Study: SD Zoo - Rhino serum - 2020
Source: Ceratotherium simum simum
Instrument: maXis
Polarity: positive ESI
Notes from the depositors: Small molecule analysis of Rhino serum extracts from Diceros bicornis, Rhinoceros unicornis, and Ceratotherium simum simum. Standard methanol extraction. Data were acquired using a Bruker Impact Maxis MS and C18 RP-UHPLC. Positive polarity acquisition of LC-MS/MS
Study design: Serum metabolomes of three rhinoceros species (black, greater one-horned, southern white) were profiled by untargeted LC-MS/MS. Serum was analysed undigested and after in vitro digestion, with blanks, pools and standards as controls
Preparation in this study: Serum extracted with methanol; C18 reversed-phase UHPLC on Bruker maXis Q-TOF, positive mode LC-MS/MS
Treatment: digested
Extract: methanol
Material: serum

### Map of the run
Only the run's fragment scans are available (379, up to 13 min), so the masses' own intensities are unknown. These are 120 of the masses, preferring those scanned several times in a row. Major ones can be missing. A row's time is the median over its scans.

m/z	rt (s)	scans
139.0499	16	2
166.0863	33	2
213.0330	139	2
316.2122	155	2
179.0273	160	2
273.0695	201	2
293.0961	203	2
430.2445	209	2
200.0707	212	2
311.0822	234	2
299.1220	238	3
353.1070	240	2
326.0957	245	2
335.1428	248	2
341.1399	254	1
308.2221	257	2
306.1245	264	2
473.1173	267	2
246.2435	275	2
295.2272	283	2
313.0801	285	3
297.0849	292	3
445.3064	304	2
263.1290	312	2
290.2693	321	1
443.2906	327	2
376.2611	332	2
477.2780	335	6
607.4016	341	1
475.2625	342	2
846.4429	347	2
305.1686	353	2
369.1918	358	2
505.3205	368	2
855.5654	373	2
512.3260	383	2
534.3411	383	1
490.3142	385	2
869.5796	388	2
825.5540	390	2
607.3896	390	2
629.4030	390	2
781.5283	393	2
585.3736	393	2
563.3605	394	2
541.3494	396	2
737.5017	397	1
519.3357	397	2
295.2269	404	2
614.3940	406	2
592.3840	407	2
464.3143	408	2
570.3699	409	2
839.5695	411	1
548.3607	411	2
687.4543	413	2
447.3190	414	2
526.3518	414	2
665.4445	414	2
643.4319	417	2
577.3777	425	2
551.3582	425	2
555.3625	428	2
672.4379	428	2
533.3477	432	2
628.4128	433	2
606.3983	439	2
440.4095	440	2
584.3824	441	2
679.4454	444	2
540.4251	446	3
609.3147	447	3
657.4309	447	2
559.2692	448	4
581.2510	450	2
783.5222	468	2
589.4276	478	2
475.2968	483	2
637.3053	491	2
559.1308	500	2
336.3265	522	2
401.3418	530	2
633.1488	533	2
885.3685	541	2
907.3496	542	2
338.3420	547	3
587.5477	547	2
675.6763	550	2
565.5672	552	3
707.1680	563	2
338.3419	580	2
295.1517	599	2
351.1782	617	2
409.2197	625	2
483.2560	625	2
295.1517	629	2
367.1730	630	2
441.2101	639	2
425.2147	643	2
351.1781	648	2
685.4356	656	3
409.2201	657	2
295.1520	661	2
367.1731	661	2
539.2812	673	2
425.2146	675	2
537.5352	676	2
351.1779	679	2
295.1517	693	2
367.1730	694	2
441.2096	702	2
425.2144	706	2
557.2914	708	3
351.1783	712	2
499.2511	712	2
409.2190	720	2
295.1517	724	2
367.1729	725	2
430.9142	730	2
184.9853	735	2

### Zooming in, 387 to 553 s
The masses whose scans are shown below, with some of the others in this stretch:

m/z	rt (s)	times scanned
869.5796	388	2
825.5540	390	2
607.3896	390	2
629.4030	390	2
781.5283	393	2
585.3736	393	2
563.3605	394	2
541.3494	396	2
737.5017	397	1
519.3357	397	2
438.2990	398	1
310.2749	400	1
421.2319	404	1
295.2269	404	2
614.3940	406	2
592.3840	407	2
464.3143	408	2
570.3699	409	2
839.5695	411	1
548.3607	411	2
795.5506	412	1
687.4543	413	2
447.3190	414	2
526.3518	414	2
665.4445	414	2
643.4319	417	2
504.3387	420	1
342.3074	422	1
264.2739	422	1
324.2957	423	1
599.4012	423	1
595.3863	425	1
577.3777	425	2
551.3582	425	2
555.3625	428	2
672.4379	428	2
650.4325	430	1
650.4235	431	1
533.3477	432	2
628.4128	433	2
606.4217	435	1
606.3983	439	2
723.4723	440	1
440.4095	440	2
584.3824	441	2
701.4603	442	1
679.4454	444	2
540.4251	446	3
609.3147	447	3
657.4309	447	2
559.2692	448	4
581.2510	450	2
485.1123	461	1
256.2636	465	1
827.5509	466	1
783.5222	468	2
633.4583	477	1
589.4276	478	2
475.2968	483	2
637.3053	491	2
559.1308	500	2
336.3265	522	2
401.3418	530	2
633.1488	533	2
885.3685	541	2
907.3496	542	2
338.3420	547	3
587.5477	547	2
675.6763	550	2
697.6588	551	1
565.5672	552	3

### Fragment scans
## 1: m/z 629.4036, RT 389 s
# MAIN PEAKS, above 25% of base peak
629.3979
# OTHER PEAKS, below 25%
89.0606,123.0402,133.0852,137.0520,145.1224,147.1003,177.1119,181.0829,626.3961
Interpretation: Ion formula probably C35H58NaO8+. This scan alone may not settle the call.
Fragment ions:
629.3979 = C35H58NaO8+ (precursor)
181.0829 = C8H14NaO3+
147.1003 = C7H15O3+
145.1224 = C8H17O2+

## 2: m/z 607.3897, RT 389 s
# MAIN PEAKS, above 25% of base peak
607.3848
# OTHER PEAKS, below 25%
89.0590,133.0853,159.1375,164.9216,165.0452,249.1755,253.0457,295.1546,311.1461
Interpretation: Fragments with one fitting formula: 159.1375 C9H19O2+, 133.0853 C6H13O3+, 89.0590 C4H9O2+. Commonly read as 133.0853 (polyethylene glycol unit), 89.0590 (polyethylene glycol unit), though other structures fit.

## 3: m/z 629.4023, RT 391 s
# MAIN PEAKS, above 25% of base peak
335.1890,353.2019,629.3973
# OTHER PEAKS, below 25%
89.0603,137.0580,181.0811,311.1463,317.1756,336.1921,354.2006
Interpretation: Ion formula probably C35H58NaO8+. This scan alone may not settle the call.

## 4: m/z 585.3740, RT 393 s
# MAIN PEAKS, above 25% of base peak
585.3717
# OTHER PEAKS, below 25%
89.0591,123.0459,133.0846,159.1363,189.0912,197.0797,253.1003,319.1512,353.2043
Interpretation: Ion formula probably C28H58O10P+. This scan alone may not settle the call.

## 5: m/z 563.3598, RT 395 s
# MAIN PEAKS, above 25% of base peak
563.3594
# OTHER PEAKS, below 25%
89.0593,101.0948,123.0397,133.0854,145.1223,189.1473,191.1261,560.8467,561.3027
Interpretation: Ion formula probably C32H51O8+. This scan alone may not settle the call.

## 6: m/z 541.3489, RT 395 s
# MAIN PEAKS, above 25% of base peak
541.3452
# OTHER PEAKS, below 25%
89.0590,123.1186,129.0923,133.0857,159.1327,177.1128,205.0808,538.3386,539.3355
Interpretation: Fragments with one fitting formula: 133.0857 C6H13O3+, 89.0590 C4H9O2+. Commonly read as 133.0857 (polyethylene glycol unit), 89.0590 (polyethylene glycol unit), though other structures fit.

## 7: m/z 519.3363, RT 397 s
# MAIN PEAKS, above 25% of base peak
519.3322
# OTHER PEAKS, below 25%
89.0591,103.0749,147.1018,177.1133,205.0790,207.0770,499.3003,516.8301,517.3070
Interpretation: Fragments with one fitting formula: 147.1018 C7H15O3+, 103.0749 C5H11O2+, 89.0591 C4H9O2+. Commonly read as 89.0591 (polyethylene glycol unit), though other structures fit.

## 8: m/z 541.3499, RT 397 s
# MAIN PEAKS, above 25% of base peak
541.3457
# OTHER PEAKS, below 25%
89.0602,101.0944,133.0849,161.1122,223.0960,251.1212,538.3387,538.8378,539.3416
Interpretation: Ion formula probably C31H50NaO6+.

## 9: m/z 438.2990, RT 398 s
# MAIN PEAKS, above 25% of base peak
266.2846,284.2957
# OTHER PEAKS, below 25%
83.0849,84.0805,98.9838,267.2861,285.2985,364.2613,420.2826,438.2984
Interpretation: Composition C21H45NO6P+; not identified further.

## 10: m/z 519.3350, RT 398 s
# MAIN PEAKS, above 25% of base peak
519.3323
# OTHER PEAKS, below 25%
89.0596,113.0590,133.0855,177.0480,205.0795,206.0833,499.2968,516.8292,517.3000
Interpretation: Fragments with one fitting formula: 133.0855 C6H13O3+, 113.0590 C6H9O2+, 89.0596 C4H9O2+. Commonly read as 89.0596 (polyethylene glycol unit), though other structures fit.

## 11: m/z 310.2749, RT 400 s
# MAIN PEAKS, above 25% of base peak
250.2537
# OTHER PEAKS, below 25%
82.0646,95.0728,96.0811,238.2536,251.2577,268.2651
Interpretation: Precursor loses C2H4O2 to 250.2537. Fragments with one fitting formula: 82.0646 C5H8N+.

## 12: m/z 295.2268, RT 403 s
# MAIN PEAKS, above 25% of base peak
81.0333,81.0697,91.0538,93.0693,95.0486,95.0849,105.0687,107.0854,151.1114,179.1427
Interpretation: A weak lead: FA 18:3;O, C18H30O3, [M+H]+.
Fragment ions:
179.1427 = C12H19O+
151.1114 = C10H15O+
107.0854 = C8H11+
105.0687 = C8H9+
95.0849 = C7H11+
95.0486 = C6H7O+
93.0693 = C7H9+
91.0538 = C7H7+
81.0697 = C6H9+
81.0333 = C5H5O+

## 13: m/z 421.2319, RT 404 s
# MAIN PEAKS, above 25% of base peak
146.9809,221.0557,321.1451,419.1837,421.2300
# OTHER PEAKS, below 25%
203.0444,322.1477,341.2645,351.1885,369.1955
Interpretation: Composition C18H39NaO7P+; not identified further. This scan alone may not settle the call.

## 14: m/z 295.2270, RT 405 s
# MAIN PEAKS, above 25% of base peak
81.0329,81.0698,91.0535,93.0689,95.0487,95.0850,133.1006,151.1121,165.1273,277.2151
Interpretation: A weak lead: FA 18:3;O, C18H30O3, [M+H]+.
Fragment ions:
277.2151 = C18H29O2+
165.1273 = C11H17O+
151.1121 = C10H15O+
133.1006 = C10H13+
95.0850 = C7H11+
95.0487 = C6H7O+
93.0689 = C7H9+
91.0535 = C7H7+
81.0698 = C6H9+
81.0329 = C5H5O+

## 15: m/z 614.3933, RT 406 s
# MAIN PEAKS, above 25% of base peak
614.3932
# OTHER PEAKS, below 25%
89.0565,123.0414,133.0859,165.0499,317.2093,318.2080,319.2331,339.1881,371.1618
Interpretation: Fragments with one fitting formula: 133.0859 C6H13O3+. Commonly read as 133.0859 (polyethylene glycol unit), though other structures fit.

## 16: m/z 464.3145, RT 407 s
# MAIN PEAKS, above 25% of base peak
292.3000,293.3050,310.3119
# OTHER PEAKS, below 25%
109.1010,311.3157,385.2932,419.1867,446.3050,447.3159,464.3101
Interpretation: Ion C23H47NO6P+, likely [M+H]+ of C23H46NO6P; structure open.

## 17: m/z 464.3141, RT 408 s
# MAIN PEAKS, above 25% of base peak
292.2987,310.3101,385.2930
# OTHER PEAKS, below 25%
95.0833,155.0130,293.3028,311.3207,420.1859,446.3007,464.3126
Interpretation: Ion C23H47NO6P+, likely [M+H]+ of C23H46NO6P; structure open.
Fragment ions:
464.3126 = C23H47NO6P+ (precursor)
446.3007 = C23H45NO5P+
310.3101 = C20H40NO+
292.2987 = C20H38N+
Chance of each structure for C23H46NO6P [M+H]+:
0.14 CCCCCC=CCC=CCCCCCCCCNCCOP(=O)(O)OCC(O)CO (in silico)
0.86 not listed

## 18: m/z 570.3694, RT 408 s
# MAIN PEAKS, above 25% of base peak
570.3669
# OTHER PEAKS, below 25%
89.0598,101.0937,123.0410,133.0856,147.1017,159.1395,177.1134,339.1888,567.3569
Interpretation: Fragments with one fitting formula: 147.1017 C7H15O3+, 133.0856 C6H13O3+, 89.0598 C4H9O2+. Commonly read as 133.0856 (polyethylene glycol unit), 89.0598 (polyethylene glycol unit), though other structures fit.

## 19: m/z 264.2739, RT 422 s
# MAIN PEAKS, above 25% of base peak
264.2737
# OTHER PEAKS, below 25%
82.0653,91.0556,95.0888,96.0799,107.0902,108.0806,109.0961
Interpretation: Unassigned.

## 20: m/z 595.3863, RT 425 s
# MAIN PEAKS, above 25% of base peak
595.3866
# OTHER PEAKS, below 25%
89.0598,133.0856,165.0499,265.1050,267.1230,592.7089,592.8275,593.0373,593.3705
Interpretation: Fragments with one fitting formula: 133.0856 C6H13O3+, 89.0598 C4H9O2+. Commonly read as 133.0856 (polyethylene glycol unit), 89.0598 (polyethylene glycol unit), though other structures fit.

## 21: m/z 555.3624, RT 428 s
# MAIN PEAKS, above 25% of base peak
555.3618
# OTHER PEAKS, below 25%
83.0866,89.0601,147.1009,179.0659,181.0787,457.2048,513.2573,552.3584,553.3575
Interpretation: Fragments with one fitting formula: 147.1009 C7H15O3+.

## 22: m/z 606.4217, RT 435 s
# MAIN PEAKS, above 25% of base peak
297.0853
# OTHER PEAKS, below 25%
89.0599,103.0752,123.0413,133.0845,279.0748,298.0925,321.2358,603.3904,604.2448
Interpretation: Fragments with one fitting formula: 103.0752 C5H11O2+, 89.0599 C4H9O2+.

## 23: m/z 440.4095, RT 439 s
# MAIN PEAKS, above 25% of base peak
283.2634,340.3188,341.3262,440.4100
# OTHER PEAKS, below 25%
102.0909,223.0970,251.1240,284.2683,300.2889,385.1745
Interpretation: Ion C27H54NO3+, likely [M+H]+ of C27H53NO3; structure open.

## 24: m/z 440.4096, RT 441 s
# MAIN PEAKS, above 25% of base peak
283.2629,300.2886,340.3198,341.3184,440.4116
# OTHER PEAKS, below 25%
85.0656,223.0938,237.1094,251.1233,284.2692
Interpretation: Ion C27H54NO3+, likely [M+H]+ of C27H53NO3; structure open.
Fragment ions:
440.4116 = C27H54NO3+ (precursor)
341.3184 = C25H41+
340.3198 = C21H42NO2+
300.2886 = C18H38NO2+
283.2629 = C18H35O2+
Chance of each structure for C27H53NO3 [M+H]+:
0.20 CCCCCCCCCCCCCCCC(=O)OCCN1C(C)(C)CC(O)CC1(C)C (in silico)
0.80 not listed

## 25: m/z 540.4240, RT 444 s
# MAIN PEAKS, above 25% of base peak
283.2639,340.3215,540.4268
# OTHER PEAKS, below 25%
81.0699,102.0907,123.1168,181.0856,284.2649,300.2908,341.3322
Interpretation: Composition C31H58NO6+; not identified further.

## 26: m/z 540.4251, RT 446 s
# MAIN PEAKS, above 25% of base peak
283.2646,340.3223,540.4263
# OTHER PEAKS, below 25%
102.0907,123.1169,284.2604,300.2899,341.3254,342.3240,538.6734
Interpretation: Fragments with one fitting formula: 123.1169 C9H15+, 102.0907 C5H12NO+.

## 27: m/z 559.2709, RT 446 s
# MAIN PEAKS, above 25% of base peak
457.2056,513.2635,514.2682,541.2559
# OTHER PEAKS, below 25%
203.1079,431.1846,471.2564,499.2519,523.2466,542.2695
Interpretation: Precursor loses CH2O2 to 513.2635.

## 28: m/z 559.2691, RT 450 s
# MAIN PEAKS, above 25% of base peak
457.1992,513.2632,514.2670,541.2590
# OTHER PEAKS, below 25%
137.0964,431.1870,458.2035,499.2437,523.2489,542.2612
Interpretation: Ion formula probably C34H39O7+.
Fragment ions:
541.2590 = C34H37O6+
513.2632 = C33H37O5+
457.1992 = C29H29O5+
137.0964 = C9H13O+
Chance of each structure for C34H38O7 [M+H]+:
0.22 CC1(C)CCCC2(C)C3=CC(=O)C(=O)C(=C4C(=O)C5C(C)(C)CCCC5(C)c5cc(O)c(O)cc54)C3=C(O)C(O)=C12
0.06 CC(=O)C1=C(O)C2(O)C(=O)C3=C(O)c4c(O)ccc(-c5ccc(C(C)C)cc5)c4CC3(C)CC2(C)C(C(C)C)C1=O
0.72 not listed

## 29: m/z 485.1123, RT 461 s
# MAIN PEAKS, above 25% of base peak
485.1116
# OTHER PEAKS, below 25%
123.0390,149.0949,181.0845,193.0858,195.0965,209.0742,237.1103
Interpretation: Ion formula probably C23H21F3N2NaO3S+. Another ion of the same compound would help confirm this.
Fragment ions:
485.1116 = C23H21F3N2NaO3S+ (precursor)
237.1103 = C14H18FS+
181.0845 = C8H15F2S+
149.0949 = C10H13O+
123.0390 = C3H8FN2S+

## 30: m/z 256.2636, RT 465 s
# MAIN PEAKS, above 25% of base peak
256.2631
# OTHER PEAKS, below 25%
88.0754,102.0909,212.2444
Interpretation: Ion C16H34NO+, likely [M+H]+ of C16H33NO; structure open.
Fragment ions:
256.2631 = C16H34NO+ (precursor)
102.0909 = C5H12NO+
88.0754 = C4H10NO+

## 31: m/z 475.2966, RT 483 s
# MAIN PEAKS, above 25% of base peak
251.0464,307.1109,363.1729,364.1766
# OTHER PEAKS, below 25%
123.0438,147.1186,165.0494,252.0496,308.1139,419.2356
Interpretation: Ion formula probably C28H44O4P+. This scan alone may not settle the call.

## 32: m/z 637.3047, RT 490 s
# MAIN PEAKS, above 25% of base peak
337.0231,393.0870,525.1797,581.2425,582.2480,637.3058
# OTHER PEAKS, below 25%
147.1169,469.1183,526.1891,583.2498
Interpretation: Ion formula probably C33H51O8P2+.
Fragment ions:
637.3058 = C33H51O8P2+ (precursor)
581.2425 = C29H43O8P2+
525.1797 = C25H35O8P2+
337.0231 = C11H15O8P2+
147.1169 = C11H15+
Chance of each structure for C33H50O8P2 [M+H]+:
0.47 CC(C)(C)c1ccc(OP2(=O)OCC3(CO2)COP(=O)(Oc2ccc(C(C)(C)C)cc2C(C)(C)C)OC3)c(C(C)(C)C)c1
0.53 not listed

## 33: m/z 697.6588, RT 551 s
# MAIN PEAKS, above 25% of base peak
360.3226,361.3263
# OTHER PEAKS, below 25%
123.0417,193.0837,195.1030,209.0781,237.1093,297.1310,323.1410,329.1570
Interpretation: Composition C44H86N2NaO2+; not identified further. Another ion of the same compound would help confirm this.
Fragment ions:
360.3226 = C22H43NNaO+
123.0417 = C5H8NaO2+

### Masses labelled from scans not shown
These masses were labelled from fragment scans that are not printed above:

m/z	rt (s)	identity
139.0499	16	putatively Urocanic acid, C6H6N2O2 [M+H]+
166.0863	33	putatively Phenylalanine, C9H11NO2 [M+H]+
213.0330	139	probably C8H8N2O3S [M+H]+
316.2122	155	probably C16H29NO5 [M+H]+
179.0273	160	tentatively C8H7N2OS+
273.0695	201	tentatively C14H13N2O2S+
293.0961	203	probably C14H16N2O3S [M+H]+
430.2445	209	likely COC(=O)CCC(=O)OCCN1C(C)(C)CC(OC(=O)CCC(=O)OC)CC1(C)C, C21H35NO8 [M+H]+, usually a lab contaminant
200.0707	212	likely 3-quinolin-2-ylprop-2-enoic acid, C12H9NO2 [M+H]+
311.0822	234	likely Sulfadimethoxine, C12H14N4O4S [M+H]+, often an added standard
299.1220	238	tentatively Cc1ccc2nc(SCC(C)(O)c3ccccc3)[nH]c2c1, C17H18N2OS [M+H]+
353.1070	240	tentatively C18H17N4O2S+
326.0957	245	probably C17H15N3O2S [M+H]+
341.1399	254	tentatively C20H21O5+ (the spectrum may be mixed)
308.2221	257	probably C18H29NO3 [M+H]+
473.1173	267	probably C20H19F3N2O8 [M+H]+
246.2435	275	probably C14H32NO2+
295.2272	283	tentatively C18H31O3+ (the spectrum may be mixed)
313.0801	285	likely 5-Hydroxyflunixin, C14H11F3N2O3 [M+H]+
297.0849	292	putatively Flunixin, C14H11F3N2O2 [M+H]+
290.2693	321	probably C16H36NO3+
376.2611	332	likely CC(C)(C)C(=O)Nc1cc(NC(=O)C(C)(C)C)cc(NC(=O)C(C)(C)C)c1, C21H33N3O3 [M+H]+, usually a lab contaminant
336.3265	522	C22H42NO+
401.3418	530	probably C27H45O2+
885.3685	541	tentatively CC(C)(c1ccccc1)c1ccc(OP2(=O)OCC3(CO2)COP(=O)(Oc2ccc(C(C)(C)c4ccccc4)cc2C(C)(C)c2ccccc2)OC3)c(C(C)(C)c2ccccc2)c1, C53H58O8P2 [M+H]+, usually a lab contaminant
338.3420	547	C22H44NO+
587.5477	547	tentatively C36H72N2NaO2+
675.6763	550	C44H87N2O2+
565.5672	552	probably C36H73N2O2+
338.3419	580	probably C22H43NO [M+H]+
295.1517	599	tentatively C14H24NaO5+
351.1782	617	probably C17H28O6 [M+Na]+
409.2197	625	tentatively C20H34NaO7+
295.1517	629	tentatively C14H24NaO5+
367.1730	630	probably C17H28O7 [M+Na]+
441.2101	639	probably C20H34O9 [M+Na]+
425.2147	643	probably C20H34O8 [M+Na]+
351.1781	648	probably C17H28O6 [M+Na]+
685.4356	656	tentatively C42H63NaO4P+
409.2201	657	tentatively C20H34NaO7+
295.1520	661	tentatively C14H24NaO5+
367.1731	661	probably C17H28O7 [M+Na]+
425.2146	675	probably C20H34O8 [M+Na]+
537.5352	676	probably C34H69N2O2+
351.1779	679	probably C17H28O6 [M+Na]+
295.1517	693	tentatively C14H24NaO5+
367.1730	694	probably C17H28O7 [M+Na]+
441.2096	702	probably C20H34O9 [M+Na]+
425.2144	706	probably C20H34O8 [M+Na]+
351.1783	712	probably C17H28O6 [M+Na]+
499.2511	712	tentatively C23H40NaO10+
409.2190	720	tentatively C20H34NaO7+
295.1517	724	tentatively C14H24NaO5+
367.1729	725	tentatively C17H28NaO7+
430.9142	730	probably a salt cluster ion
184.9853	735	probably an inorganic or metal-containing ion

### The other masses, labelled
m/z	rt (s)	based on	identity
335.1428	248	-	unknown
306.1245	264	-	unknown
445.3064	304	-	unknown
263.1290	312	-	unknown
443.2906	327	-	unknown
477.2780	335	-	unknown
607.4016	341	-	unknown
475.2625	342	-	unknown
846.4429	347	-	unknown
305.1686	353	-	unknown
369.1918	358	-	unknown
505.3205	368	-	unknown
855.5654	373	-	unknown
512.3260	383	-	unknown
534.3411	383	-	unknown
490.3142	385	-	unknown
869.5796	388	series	probably a PEG-type polymer or detergent, in a series 44.026 Da apart in neutral mass
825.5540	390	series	probably a PEG-type polymer or detergent, in a series 44.026 Da apart in neutral mass
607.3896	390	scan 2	unknown
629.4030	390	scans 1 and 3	tentatively C35H58NaO8+
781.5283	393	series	probably a PEG-type polymer or detergent, in a series 44.026 Da apart in neutral mass
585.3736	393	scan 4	tentatively C28H58O10P+
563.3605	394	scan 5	tentatively C32H51O8+
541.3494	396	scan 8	tentatively C31H50NaO6+
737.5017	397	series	probably a PEG-type polymer or detergent, in a series 44.026 Da apart in neutral mass
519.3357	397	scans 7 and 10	unknown
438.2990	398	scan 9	probably C21H45NO6P+
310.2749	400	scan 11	unknown
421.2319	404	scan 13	probably C18H39NaO7P+
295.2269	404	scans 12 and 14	tentatively FA 18:3;O, C18H30O3 [M+H]+
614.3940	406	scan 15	unknown
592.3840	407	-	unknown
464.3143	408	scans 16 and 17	probably C23H46NO6P [M+H]+
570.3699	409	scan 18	unknown
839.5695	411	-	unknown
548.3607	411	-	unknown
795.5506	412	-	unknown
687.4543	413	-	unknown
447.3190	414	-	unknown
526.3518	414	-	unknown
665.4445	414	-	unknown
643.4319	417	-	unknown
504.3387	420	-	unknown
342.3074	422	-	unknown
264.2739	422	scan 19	unknown
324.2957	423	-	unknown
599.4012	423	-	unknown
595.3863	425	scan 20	unknown
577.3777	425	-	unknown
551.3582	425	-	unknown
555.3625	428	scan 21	unknown
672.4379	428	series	probably a PEG-type polymer or detergent, in a series 44.026 Da apart in neutral mass
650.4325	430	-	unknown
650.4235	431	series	probably a PEG-type polymer or detergent, in a series 44.026 Da apart in neutral mass
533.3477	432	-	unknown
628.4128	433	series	probably a PEG-type polymer or detergent, in a series 44.026 Da apart in neutral mass
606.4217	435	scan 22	unknown
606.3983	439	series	probably a PEG-type polymer or detergent, in a series 44.026 Da apart in neutral mass
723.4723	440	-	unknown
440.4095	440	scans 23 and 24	probably C27H53NO3 [M+H]+
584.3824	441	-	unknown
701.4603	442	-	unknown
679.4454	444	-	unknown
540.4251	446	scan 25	probably C31H58NO6+
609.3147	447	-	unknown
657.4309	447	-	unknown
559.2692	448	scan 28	tentatively C34H39O7+
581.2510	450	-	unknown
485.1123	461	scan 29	tentatively C23H21F3N2NaO3S+
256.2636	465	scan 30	probably C16H33NO [M+H]+
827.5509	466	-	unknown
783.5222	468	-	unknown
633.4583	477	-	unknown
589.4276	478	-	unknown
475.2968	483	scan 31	tentatively C28H44O4P+
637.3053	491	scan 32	tentatively C33H51O8P2+
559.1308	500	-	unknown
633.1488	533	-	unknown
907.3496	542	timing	probably [M+Na]+ of the molecule that gives 885.3685 (C53H58O8P2), usually a lab contaminant
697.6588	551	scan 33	probably C44H86N2NaO2+
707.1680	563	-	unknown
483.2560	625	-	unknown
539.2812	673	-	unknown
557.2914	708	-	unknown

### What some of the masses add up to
- At 541 s, 2 masses probably come from one molecule, tentatively CC(C)(c1ccccc1)c1ccc(OP2(=O)OCC3(CO2)COP(=O)(Oc2ccc(C(C)(C)c4ccccc4)cc2C(C)(C)c2ccccc2)OC3)c(C(C)(C)c2ccccc2)c1 (C53H58O8P2), usually a lab contaminant: 885.3685 [M+H]+ and 907.3496 [M+Na]+.